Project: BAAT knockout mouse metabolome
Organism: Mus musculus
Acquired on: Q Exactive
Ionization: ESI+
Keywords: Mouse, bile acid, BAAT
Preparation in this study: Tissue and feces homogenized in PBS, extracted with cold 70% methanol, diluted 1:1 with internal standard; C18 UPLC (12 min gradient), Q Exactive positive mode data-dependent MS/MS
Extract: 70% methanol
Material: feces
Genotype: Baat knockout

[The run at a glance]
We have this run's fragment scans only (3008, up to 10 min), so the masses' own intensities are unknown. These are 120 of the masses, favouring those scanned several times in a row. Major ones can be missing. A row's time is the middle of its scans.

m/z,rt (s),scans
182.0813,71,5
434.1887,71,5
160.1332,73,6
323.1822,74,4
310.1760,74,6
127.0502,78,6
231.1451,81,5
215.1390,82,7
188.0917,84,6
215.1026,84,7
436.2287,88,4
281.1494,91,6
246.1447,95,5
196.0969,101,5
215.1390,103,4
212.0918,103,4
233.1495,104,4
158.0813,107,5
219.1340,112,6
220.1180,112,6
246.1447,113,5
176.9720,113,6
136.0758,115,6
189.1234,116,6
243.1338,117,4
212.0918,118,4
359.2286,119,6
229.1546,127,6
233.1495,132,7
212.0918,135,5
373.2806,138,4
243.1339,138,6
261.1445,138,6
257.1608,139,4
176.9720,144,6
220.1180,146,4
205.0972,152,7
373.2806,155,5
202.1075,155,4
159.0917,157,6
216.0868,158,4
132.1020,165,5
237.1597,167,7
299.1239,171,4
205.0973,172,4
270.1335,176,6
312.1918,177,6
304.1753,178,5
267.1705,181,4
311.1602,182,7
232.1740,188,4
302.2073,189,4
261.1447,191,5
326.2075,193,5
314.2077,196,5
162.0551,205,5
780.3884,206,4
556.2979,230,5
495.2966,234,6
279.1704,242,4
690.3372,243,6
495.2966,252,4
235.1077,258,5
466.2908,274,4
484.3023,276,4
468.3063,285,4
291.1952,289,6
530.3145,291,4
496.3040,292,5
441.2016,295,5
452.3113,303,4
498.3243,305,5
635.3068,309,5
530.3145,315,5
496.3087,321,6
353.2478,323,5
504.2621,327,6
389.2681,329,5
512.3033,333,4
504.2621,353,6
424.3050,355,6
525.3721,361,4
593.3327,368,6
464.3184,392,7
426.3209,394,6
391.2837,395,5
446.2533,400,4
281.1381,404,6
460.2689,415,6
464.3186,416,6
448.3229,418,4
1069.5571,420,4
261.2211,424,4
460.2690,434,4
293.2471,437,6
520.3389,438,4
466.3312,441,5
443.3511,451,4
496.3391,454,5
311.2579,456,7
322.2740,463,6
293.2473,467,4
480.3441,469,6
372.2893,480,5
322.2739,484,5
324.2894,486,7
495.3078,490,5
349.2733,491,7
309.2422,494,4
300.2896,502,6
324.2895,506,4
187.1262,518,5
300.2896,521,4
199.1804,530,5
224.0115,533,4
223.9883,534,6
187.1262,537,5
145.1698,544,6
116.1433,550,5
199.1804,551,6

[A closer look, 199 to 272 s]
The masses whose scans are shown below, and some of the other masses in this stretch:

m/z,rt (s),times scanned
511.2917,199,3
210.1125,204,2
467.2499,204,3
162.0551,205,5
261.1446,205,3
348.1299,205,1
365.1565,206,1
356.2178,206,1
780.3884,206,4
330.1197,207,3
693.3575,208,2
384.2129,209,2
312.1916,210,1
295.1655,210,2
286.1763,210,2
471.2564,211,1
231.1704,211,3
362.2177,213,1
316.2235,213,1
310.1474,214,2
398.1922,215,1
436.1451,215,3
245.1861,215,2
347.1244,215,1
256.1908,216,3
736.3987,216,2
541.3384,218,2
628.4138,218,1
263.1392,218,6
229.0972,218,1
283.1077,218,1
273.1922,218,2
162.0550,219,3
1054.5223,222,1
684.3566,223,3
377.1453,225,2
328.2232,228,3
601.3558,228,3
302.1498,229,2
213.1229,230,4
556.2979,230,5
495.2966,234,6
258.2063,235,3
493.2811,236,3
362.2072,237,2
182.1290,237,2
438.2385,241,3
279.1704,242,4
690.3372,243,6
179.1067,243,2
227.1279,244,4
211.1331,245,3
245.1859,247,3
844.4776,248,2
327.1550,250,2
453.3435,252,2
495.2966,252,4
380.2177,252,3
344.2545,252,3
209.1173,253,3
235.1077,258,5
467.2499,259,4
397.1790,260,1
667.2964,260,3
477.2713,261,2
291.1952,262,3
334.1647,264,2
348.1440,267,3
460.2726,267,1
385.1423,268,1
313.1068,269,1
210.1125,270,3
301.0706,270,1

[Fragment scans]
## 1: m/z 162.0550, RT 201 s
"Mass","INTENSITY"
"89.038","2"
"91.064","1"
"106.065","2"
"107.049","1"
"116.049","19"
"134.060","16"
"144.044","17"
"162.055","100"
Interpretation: The ion is C9H8NO2+. Likely class: Quinolines and derivatives.
Peak assignments:
  89.038 = C7H5+
  106.065 = C7H8N+
  116.049 = C8H6N+
  134.060 = C8H8NO+
  144.044 = C9H6NO+
  162.055 = C9H8NO2+ (precursor)

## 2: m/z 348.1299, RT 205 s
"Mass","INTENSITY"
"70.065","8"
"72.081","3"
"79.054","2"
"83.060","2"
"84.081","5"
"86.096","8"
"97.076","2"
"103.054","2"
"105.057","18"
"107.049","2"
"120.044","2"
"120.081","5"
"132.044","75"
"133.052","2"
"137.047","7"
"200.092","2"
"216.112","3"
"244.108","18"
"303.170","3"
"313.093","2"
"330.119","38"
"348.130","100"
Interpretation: The ion is C15H18N5O5+. This ion alone may not settle the call.
Peak assignments:
  70.065 = C4H8N+
  84.081 = C5H10N+
  86.096 = C5H12N+
  105.057 = C7H7N+•
  120.081 = C8H10N+
  132.044 = C8H6NO+
  216.112 = C12H14N3O+
  244.108 = C13H14N3O2+
  330.119 = C15H16N5O4+
  348.130 = C15H18N5O5+ (precursor)

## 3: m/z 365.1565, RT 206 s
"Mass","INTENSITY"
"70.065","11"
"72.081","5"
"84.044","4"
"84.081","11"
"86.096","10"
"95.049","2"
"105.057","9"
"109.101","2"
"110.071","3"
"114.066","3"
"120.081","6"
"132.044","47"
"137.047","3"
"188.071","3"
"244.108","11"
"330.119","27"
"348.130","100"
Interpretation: The ion is C15H21N6O5+.
Peak assignments:
  70.065 = C4H8N+
  72.081 = C4H10N+
  84.044 = C4H6NO+
  84.081 = C5H10N+
  86.096 = C5H12N+
  120.081 = C8H10N+
  132.044 = C8H6NO+
  244.108 = C13H14N3O2+
  330.119 = C15H16N5O4+
  348.130 = C15H18N5O5+

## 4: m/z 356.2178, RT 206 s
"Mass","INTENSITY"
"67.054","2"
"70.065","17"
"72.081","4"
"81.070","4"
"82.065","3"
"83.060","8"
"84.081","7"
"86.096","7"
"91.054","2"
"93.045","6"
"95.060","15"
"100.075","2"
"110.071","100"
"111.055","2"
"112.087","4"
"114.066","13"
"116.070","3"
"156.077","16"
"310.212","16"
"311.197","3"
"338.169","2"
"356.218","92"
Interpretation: Likely formula C17H29N3O5 ([M+H]+, ion C17H30N3O5+). Likely class: Carboxylic acids and derivatives.
Peak assignments:
  70.065 = C4H8N+
  81.070 = C6H9+
  83.060 = C4H7N2+
  84.081 = C5H10N+
  86.096 = C5H12N+
  93.045 = C5H5N2+
  95.060 = C5H7N2+
  110.071 = C5H8N3+
  112.087 = C5H10N3+
  114.066 = C4H8N3O+
  156.077 = C6H10N3O2+
  310.212 = C16H28N3O3+
  356.218 = C17H30N3O5+ (precursor)

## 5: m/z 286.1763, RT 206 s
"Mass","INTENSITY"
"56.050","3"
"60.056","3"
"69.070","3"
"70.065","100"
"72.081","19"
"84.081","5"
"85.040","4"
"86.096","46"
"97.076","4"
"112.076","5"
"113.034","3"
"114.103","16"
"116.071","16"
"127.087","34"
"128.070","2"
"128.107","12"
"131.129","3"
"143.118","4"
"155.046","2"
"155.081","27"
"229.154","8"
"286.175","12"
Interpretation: Likely formula C13H23N3O4 ([M+H]+, ion C13H24N3O4+).
Chance of each structure for C13H23N3O4 [M+H]+:
  Gly-Pro-Ile, CCC(C)C(NC(=O)C1CCCN1C(=O)CN)C(=O)O (0.15)
  Gly-Pro-Leu, CC(C)CC(NC(=O)C1CCCN1C(=O)CN)C(=O)O (0.10)
  not listed (0.75)
Peak assignments:
  70.065 = C4H8N+
  72.081 = C4H10N+
  84.081 = C5H10N+
  85.040 = C3H5N2O+
  86.096 = C5H12N+
  112.076 = C6H10NO+
  114.103 = C5H12N3+
  116.071 = C5H10NO2+
  127.087 = C6H11N2O+
  128.107 = C7H14NO+
  155.081 = C7H11N2O2+
  229.154 = C11H21N2O3+
  286.175 = C13H24N3O4+ (precursor)

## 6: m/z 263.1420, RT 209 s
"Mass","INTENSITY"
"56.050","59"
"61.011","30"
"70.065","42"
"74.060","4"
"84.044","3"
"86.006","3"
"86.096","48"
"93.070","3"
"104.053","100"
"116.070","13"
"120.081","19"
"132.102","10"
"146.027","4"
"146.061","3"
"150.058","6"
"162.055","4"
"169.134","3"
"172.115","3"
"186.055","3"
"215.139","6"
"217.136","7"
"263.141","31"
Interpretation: Likely formula C11H22N2O3S ([M+H]+, ion C11H23N2O3S+).
Chance of each structure for C11H22N2O3S [M+H]+:
  methionylisoleucine, CCC(C)C(NC(=O)C(N)CCSC)C(=O)O (0.42)
  not listed (0.58)
Peak assignments:
  56.050 = C3H6N+
  61.011 = C2H5S+
  70.065 = C4H8N+
  86.096 = C5H12N+
  104.053 = C4H10NS+
  116.070 = C5H10NO2+
  120.081 = C8H10N+
  132.102 = C6H14NO2+
  150.058 = C5H12NO2S+
  215.139 = C10H19N2O3+
  217.136 = C10H21N2OS+
  263.141 = C11H23N2O3S+ (precursor)

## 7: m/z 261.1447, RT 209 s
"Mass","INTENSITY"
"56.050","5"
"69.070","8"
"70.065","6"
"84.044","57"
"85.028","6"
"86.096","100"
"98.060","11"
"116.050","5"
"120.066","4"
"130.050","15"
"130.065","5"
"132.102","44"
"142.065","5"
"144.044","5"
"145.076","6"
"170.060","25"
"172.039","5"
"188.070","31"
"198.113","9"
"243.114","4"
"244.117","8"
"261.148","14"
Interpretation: Formula C11H20N2O5, ion [M+H]+. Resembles gamma-Glutamylleucine (CC(C)CC(NC(=O)CCC(N)C(=O)O)C(=O)O) but not peak for peak; possibly an isomer.
Peak assignments:
  56.050 = C3H6N+
  84.044 = C4H6NO+
  86.096 = C5H12N+
  130.050 = C5H8NO3+
  132.102 = C6H14NO2+
  198.113 = C10H16NO3+
  244.117 = C11H18NO5+

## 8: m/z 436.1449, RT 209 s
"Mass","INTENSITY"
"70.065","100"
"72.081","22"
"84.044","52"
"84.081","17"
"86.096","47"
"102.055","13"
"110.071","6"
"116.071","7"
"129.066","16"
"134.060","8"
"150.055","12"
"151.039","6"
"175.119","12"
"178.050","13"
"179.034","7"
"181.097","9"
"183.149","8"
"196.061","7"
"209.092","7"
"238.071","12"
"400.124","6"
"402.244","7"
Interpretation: Likely formula C17H25NO12 ([M+H]+, ion C17H26NO12+).
Chance of each structure for C17H25NO12 [M+H]+:
  CC(=O)NC1C(O)CC(O)(C(=O)O)OC1C(OC(C)=O)C(COC(C)=O)OC(C)=O (0.44)
  CC(=O)NC1C(OC(C)=O)CC(O)(C(=O)O)OC1C(OC(C)=O)C(O)COC(C)=O (0.12)
  CC(=O)NC1C(OC(C)=O)CC(O)(C(=O)O)OC1C(O)C(COC(C)=O)OC(C)=O (0.10)
  not listed (0.34)
Peak assignments:
  70.065 = C4H8N+
  72.081 = C4H10N+
  84.044 = C4H6NO+
  84.081 = C5H10N+
  86.096 = C5H12N+
  102.055 = C4H8NO2+
  116.071 = C5H10NO2+
  134.060 = C8H8NO+
  150.055 = C8H8NO2+
  151.039 = C8H7O3+
  178.050 = C9H8NO3+
  179.034 = C9H7O4+
  196.061 = C9H10NO4+
  238.071 = C11H12NO5+
  400.124 = C17H22NO10+

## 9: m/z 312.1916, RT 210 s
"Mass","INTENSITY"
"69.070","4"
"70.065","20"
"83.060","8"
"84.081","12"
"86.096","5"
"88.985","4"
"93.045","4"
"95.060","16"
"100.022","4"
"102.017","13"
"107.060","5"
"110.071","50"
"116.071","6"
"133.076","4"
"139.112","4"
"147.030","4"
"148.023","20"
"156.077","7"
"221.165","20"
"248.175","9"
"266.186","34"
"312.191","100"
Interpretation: Likely formula C15H25N3O4 ([M+H]+, ion C15H26N3O4+).
Chance of each structure for C15H25N3O4 [M+H]+:
  O=C(CCCCCCCCO)NC(Cc1cnc[nH]1)C(=O)O (in silico) (0.08)
  CC1NC(=O)NC1CCCCCC(=O)N1CCCC1C(=O)O (in silico) (0.04)
  not listed (0.88)
Peak assignments:
  69.070 = C5H9+
  70.065 = C4H8N+
  83.060 = C4H7N2+
  84.081 = C5H10N+
  86.096 = C5H12N+
  93.045 = C5H5N2+
  95.060 = C5H7N2+
  107.060 = C6H7N2+
  110.071 = C5H8N3+
  116.071 = C5H10NO2+
  133.076 = C8H9N2+
  139.112 = C9H15O+
  156.077 = C6H10N3O2+
  221.165 = C13H21N2O+
  248.175 = C14H22N3O+
  266.186 = C14H24N3O2+
  312.191 = C15H26N3O4+ (precursor)

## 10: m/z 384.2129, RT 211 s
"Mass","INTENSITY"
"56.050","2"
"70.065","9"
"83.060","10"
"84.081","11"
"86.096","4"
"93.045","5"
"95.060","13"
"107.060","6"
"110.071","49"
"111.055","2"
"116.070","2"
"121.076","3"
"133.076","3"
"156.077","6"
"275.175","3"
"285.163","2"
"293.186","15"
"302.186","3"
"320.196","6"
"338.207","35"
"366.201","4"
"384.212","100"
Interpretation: Likely formula C18H29N3O6 ([M+H]+, ion C18H30N3O6+).
Chance of each structure for C18H29N3O6 [M+H]+:
  O=C(O)CCCCCCCCCC(O)C(=O)NC(Cc1cnc[nH]1)C(=O)O (in silico) (0.12)
  O=C(CCCCCCCC(=O)OCCCO)NC(Cc1c[nH]cn1)C(=O)O (in silico) (0.03)
  not listed (0.85)
Peak assignments:
  56.050 = C3H6N+
  70.065 = C4H8N+
  83.060 = C4H7N2+
  84.081 = C5H10N+
  86.096 = C5H12N+
  93.045 = C5H5N2+
  95.060 = C5H7N2+
  107.060 = C6H7N2+
  110.071 = C5H8N3+
  111.055 = C5H7N2O+
  116.070 = C5H10NO2+
  121.076 = C7H9N2+
  133.076 = C8H9N2+
  156.077 = C6H10N3O2+
  275.175 = C16H23N2O2+
  293.186 = C16H25N2O3+
  302.186 = C17H24N3O2+
  320.196 = C17H26N3O3+
  338.207 = C17H28N3O4+
  384.212 = C18H30N3O6+ (precursor)

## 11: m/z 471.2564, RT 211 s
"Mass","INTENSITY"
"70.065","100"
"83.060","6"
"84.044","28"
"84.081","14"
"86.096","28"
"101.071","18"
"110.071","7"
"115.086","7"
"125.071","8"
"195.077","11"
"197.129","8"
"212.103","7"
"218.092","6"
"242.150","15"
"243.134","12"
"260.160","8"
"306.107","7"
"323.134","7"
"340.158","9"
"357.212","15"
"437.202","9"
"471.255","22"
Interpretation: Likely formula C20H34N6O7 ([M+H]+, ion C20H35N6O7+).
Chance of each structure for C20H34N6O7 [M+H]+:
  CC(C)CC(NC(=O)C(CCC(N)=O)NC(=O)C1CCCN1C(=O)C(N)CC(N)=O)C(=O)O (in silico) (0.09)
  CCC(C)C(NC(=O)C(CCC(N)=O)NC(=O)C1CCCN1C(=O)C(N)CC(N)=O)C(=O)O (in silico) (0.04)
  not listed (0.87)
Peak assignments:
  70.065 = C4H8N+
  83.060 = C4H7N2+
  84.044 = C4H6NO+
  84.081 = C5H10N+
  86.096 = C5H12N+
  101.071 = C4H9N2O+
  110.071 = C5H8N3+
  115.086 = C5H11N2O+
  125.071 = C6H9N2O+
  195.077 = C9H11N2O3+
  197.129 = C10H17N2O2+
  212.103 = C9H14N3O3+
  218.092 = C11H12N3O2+
  242.150 = C11H20N3O3+
  243.134 = C11H19N2O4+
  260.160 = C11H22N3O4+
  323.134 = C14H19N4O5+
  357.212 = C16H29N4O5+
  471.255 = C20H35N6O7+ (precursor)

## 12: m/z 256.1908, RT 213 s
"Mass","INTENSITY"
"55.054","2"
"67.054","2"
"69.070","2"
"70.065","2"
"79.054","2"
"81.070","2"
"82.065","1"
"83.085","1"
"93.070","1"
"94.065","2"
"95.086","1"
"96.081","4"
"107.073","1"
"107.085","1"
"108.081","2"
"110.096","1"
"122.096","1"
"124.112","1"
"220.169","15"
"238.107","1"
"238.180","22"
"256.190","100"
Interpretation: The ion is C14H26NO3+.
Peak assignments:
  55.054 = C4H7+
  67.054 = C5H7+
  69.070 = C5H9+
  70.065 = C4H8N+
  79.054 = C6H7+
  81.070 = C6H9+
  82.065 = C5H8N+
  93.070 = C7H9+
  94.065 = C6H8N+
  95.086 = C7H11+
  96.081 = C6H10N+
  107.085 = C8H11+
  108.081 = C7H10N+
  110.096 = C7H12N+
  122.096 = C8H12N+
  124.112 = C8H14N+
  220.169 = C14H22NO+
  238.180 = C14H24NO2+
  256.190 = C14H26NO3+ (precursor)

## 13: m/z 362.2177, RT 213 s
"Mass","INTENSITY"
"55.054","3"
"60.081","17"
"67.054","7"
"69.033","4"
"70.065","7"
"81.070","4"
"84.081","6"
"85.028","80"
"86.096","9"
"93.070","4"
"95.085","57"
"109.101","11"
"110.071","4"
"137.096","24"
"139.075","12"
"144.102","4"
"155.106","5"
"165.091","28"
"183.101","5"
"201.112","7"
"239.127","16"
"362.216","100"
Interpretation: [M+H]+ of CAR 10:1;O3, C17H31NO7.
Peak assignments:
  60.081 = C3H10N+
  67.054 = C5H7+
  69.033 = C4H5O+
  70.065 = C4H8N+
  81.070 = C6H9+
  84.081 = C5H10N+
  85.028 = C4H5O2+
  86.096 = C5H12N+
  93.070 = C7H9+
  95.085 = C7H11+
  109.101 = C8H13+
  137.096 = C9H13O+
  139.075 = C8H11O2+
  144.102 = C7H14NO2+
  155.106 = C9H15O2+
  165.091 = C10H13O2+
  183.101 = C10H15O3+
  201.112 = C10H17O4+
  362.216 = C17H32NO7+ (precursor)

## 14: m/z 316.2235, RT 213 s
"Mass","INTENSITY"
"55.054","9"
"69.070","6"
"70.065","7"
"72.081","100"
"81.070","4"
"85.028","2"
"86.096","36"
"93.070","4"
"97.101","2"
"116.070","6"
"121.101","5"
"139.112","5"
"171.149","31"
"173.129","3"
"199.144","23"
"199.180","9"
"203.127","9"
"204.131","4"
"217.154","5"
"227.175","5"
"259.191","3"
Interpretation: Likely formula C15H29N3O4 ([M+H]+, ion C15H30N3O4+).
Peak assignments:
  55.054 = C4H7+
  69.070 = C5H9+
  70.065 = C4H8N+
  72.081 = C4H10N+
  86.096 = C5H12N+
  116.070 = C5H10NO2+
  121.101 = C9H13+
  139.112 = C9H15O+
  171.149 = C9H19N2O+
  199.144 = C10H19N2O2+
  199.180 = C11H23N2O+
  217.154 = C10H21N2O3+
  227.175 = C12H23N2O2+

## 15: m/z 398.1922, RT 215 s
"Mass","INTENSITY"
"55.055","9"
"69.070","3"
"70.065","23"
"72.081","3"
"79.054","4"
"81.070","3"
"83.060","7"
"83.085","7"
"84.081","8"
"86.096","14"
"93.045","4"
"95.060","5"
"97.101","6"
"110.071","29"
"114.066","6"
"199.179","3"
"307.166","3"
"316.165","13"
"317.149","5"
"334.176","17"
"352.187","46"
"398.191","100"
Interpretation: Ion formula probably C18H28N3O7+.
Peak assignments:
  55.055 = C4H7+
  69.070 = C5H9+
  70.065 = C4H8N+
  72.081 = C4H10N+
  79.054 = C6H7+
  81.070 = C6H9+
  83.060 = C4H7N2+
  83.085 = C6H11+
  84.081 = C5H10N+
  86.096 = C5H12N+
  93.045 = C5H5N2+
  95.060 = C5H7N2+
  97.101 = C7H13+
  110.071 = C5H8N3+
  114.066 = C4H8N3O+
  307.166 = C16H23N2O4+
  316.165 = C17H22N3O3+
  317.149 = C17H21N2O4+
  334.176 = C17H24N3O4+
  352.187 = C17H26N3O5+
  398.191 = C18H28N3O7+ (precursor)

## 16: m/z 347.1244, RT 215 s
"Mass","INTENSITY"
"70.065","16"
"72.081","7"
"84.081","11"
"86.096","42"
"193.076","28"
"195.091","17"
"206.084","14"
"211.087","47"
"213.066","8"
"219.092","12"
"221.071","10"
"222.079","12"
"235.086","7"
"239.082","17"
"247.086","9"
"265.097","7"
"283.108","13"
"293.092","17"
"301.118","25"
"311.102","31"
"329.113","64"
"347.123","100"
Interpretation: Likely formula C17H18N2O6 ([M+H]+, ion C17H19N2O6+).
Chance of each structure for C17H18N2O6 [M+H]+:
  O=C(O)c1cc2c([nH]c3ccccc32)c(C(O)CC(O)C(O)CO)n1 (in silico) (0.18)
  not listed (0.82)
Peak assignments:
  70.065 = C4H8N+
  72.081 = C4H10N+
  84.081 = C5H10N+
  86.096 = C5H12N+
  193.076 = C13H9N2+
  195.091 = C13H11N2+
  206.084 = C14H10N2+•
  211.087 = C13H11N2O+
  213.066 = C12H9N2O2+
  219.092 = C15H11N2+
  221.071 = C14H9N2O+
  222.079 = C14H10N2O+•
  235.086 = C15H11N2O+
  239.082 = C14H11N2O2+
  247.086 = C16H11N2O+
  265.097 = C16H13N2O2+
  283.108 = C16H15N2O3+
  293.092 = C17H13N2O3+
  301.118 = C16H17N2O4+
  311.102 = C17H15N2O4+
  329.113 = C17H17N2O5+
  347.123 = C17H19N2O6+ (precursor)

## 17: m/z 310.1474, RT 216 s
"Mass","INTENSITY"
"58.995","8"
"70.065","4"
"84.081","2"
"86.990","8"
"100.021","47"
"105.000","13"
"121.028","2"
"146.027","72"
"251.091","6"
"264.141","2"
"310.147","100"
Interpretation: Ion C16H24NO3S+; neutral C16H23NO3S, RDBE 6; structure open.
Peak assignments:
  58.995 = C2H3S+
  70.065 = C4H8N+
  86.990 = C3H3OS+
  100.021 = C4H6NS+
  105.000 = C3H5O2S+
  146.027 = C5H8NO2S+
  310.147 = C16H24NO3S+ (precursor)

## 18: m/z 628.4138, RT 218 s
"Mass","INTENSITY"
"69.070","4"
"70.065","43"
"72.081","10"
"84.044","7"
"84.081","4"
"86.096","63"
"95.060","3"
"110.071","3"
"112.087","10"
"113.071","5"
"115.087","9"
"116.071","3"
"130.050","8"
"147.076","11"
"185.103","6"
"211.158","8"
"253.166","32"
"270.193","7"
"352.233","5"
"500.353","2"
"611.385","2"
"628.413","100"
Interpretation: Likely formula C28H53N9O7 ([M+H]+, ion C28H54N9O7+).
Chance of each structure for C28H53N9O7 [M+H]+:
  CCC(C)C(N)C(=O)NC(CCCNC(=N)N)C(=O)NC(C(=O)NC(C(=O)NC(CCC(N)=O)C(=O)O)C(C)CC)C(C)C (in silico) (0.09)
  CCC(C)C(NC(=O)C(NC(=O)C(CCCN=C(N)N)NC(=O)C(N)CC(C)C)C(C)C)C(=O)NC(CCC(N)=O)C(=O)O (0.04)
  not listed (0.87)
Peak assignments:
  69.070 = C5H9+
  70.065 = C4H8N+
  72.081 = C4H10N+
  84.044 = C4H6NO+
  84.081 = C5H10N+
  86.096 = C5H12N+
  95.060 = C5H7N2+
  110.071 = C5H8N3+
  112.087 = C5H10N3+
  113.071 = C5H9N2O+
  115.087 = C5H11N2O+
  116.071 = C5H10NO2+
  130.050 = C5H8NO3+
  147.076 = C5H11N2O3+
  185.103 = C7H13N4O2+
  253.166 = C12H21N4O2+
  270.193 = C12H24N5O2+
  628.413 = C28H54N9O7+ (precursor)

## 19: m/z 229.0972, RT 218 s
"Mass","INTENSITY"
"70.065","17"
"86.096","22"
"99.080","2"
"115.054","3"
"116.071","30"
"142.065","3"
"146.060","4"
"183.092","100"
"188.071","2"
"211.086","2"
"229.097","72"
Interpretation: Ion formula probably C13H13N2O2+.
Chance of each structure for C13H12N2O2 [M+H]+:
  CC1=NC(C(=O)O)Cc2c1[nH]c1ccccc21 (0.32)
  not listed (0.68)
Peak assignments:
  70.065 = C4H8N+
  183.092 = C12H11N2+
  229.097 = C13H13N2O2+ (precursor)

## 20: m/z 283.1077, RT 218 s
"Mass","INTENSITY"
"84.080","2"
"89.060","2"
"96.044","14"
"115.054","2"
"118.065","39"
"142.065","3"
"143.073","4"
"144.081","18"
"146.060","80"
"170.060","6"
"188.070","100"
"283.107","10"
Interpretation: The ion is C16H15N2O3+.
Peak assignments:
  96.044 = C5H6NO+
  118.065 = C8H8N+
  144.081 = C10H10N+
  146.060 = C9H8NO+
  170.060 = C11H8NO+
  188.070 = C11H10NO2+
  283.107 = C16H15N2O3+ (precursor)

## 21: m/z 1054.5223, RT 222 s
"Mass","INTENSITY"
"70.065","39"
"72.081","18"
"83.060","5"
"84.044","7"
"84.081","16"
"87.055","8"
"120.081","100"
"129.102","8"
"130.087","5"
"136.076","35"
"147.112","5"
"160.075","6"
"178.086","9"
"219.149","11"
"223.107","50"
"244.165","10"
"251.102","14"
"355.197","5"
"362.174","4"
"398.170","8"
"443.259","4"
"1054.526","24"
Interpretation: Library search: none. No formula scored well. Small ions: 136.076 C8H10NO+, 129.102 C6H13N2O+, 120.081 C8H10N+, 87.055 C3H7N2O+, 84.081 C5H10N+, 84.044 C4H6NO+, 83.060 C4H7N2+, 72.081 C4H10N+, 70.065 C4H8N+.

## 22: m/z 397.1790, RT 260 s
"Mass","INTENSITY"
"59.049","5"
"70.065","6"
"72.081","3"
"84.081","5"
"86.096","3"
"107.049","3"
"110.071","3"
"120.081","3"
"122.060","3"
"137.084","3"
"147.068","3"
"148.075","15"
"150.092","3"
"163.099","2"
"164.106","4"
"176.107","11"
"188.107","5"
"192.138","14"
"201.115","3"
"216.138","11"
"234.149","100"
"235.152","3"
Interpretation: Ion formula probably C19H29N2O5S+.
Peak assignments:
  59.049 = C3H7O+
  70.065 = C4H8N+
  84.081 = C5H10N+
  148.075 = C9H10NO+
  176.107 = C11H14NO+
  188.107 = C12H14NO+
  192.138 = C12H18NO+
  216.138 = C14H18NO+
  234.149 = C14H20NO2+

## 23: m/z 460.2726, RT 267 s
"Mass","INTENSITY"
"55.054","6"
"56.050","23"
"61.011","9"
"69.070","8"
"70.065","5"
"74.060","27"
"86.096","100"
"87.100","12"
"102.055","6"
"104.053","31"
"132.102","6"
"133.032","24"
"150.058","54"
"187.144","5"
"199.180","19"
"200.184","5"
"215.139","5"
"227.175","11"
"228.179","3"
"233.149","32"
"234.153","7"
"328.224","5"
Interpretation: Ion formula probably C23H42NO6S+. This scan alone may not settle the call.
Peak assignments:
  55.054 = C4H7+
  56.050 = C3H6N+
  61.011 = C2H5S+
  69.070 = C5H9+
  70.065 = C4H8N+
  74.060 = C3H8NO+
  86.096 = C5H12N+
  102.055 = C4H8NO2+
  104.053 = C4H10NS+
  132.102 = C6H14NO2+
  133.032 = C5H9O2S+
  150.058 = C5H12NO2S+

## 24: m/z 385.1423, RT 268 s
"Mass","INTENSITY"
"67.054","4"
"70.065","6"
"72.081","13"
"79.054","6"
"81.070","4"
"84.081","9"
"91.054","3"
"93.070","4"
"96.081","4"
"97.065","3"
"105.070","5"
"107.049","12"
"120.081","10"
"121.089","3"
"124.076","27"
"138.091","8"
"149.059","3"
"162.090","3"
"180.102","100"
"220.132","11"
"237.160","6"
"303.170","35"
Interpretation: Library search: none. Candidate ion formulas, none certain: C17H25N2O6S+ 0.59. Top candidate: [M+H]+ of C17H24N2O6S. Under C17H25N2O6S+: peaks explained: 303.170 C17H23N2O3+, 237.160 C13H21N2O2+, 220.132 C13H18NO2+, 180.102 C10H14NO2+, 138.091 C8H12NO+, 124.076 C7H10NO+, 120.081 C8H10N+, 107.049 C7H7O+, 105.070 C8H9+, 84.081 C5H10N+, 81.070 C6H9+, 79.054 C6H7+, 72.081 C4H10N+, 70.065 C4H8N+, 67.054 C5H7+.

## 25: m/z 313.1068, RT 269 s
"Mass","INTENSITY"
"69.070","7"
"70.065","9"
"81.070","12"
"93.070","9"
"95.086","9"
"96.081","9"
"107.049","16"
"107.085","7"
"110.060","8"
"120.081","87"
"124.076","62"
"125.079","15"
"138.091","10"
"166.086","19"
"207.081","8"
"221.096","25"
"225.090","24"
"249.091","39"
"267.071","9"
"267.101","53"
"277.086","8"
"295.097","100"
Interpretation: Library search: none. No formula scored well. Neutral losses: H2O to 295.097, CH2O2 to 267.101, CH2O2 + H2O to 249.091. Small ions: 138.091 C8H12NO+, 124.076 C7H10NO+, 120.081 C8H10N+, 110.060 C6H8NO+, 107.085 C8H11+, 107.049 C7H7O+, 96.081 C6H10N+, 95.086 C7H11+, 93.070 C7H9+, 81.070 C6H9+, 70.065 C4H8N+, 69.070 C5H9+.

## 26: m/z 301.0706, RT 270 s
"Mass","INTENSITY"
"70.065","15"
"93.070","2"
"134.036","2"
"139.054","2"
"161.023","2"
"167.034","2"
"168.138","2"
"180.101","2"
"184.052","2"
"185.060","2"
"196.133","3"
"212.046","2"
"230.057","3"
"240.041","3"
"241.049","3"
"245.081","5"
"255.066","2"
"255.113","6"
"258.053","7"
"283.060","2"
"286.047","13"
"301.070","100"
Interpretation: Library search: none. No formula scored well. Neutral losses: H2O to 283.060, CH2O2 to 255.066, C2H4O2 to 241.049. Small ions: 93.070 C7H9+, 70.065 C4H8N+.

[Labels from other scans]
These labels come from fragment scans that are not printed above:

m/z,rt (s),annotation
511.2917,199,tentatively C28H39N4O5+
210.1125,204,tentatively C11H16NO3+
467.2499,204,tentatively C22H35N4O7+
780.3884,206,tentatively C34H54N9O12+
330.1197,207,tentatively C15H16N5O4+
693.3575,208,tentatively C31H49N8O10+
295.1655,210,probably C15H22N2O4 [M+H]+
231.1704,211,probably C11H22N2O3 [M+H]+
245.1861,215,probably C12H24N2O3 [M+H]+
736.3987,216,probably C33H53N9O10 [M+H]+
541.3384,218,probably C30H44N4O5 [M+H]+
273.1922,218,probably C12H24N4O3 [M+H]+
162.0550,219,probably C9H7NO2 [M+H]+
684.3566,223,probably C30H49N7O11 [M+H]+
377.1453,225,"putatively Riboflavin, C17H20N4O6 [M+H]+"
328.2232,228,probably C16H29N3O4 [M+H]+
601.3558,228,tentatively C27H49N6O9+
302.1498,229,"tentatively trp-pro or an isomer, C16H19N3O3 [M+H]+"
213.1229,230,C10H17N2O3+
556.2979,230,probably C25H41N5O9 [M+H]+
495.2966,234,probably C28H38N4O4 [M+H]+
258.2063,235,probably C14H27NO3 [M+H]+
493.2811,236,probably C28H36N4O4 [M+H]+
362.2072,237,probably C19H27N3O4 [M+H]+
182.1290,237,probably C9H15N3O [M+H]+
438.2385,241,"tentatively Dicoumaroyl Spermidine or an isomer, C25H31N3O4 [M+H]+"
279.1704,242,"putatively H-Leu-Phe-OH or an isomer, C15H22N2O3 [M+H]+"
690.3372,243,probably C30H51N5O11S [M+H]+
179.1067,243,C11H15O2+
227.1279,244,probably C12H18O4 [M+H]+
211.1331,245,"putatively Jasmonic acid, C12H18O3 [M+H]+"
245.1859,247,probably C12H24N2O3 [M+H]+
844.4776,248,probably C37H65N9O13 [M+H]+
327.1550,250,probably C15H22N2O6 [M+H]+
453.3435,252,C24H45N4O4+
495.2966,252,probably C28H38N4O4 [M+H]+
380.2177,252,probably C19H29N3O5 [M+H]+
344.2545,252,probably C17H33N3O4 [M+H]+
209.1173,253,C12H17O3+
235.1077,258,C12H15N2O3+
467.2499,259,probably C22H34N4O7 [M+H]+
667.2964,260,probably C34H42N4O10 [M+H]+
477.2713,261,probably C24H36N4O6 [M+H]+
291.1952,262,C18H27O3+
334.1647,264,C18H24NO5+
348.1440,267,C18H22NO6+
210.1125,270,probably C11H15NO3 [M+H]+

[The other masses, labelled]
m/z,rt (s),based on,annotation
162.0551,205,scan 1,C9H8NO2+
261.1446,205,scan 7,"tentatively gamma-Glutamylleucine or an isomer, C11H20N2O5 [M+H]+"
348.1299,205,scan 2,probably C15H18N5O5+
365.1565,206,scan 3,C15H21N6O5+
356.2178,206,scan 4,probably C17H29N3O5 [M+H]+
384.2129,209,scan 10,probably C18H29N3O6 [M+H]+
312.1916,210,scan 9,probably C15H25N3O4 [M+H]+
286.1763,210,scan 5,probably C13H23N3O4 [M+H]+
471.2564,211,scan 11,probably C20H34N6O7 [M+H]+
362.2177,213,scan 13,"CAR 10:1;O3, C17H31NO7 [M+H]+"
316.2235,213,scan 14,probably C15H29N3O4 [M+H]+
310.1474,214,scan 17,C16H24NO3S+
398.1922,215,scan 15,tentatively C18H28N3O7+
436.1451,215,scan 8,probably C17H25NO12 [M+H]+
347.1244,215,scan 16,probably C17H18N2O6 [M+H]+
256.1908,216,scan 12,C14H26NO3+
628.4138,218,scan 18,probably C28H53N9O7 [M+H]+
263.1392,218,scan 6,probably C11H22N2O3S [M+H]+
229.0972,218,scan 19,tentatively C13H13N2O2+
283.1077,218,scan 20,C16H15N2O3+
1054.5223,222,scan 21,unlabelled
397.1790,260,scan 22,tentatively C19H29N2O5S+
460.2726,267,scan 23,tentatively C23H42NO6S+
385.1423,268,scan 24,unlabelled
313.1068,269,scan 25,unlabelled
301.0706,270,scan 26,unlabelled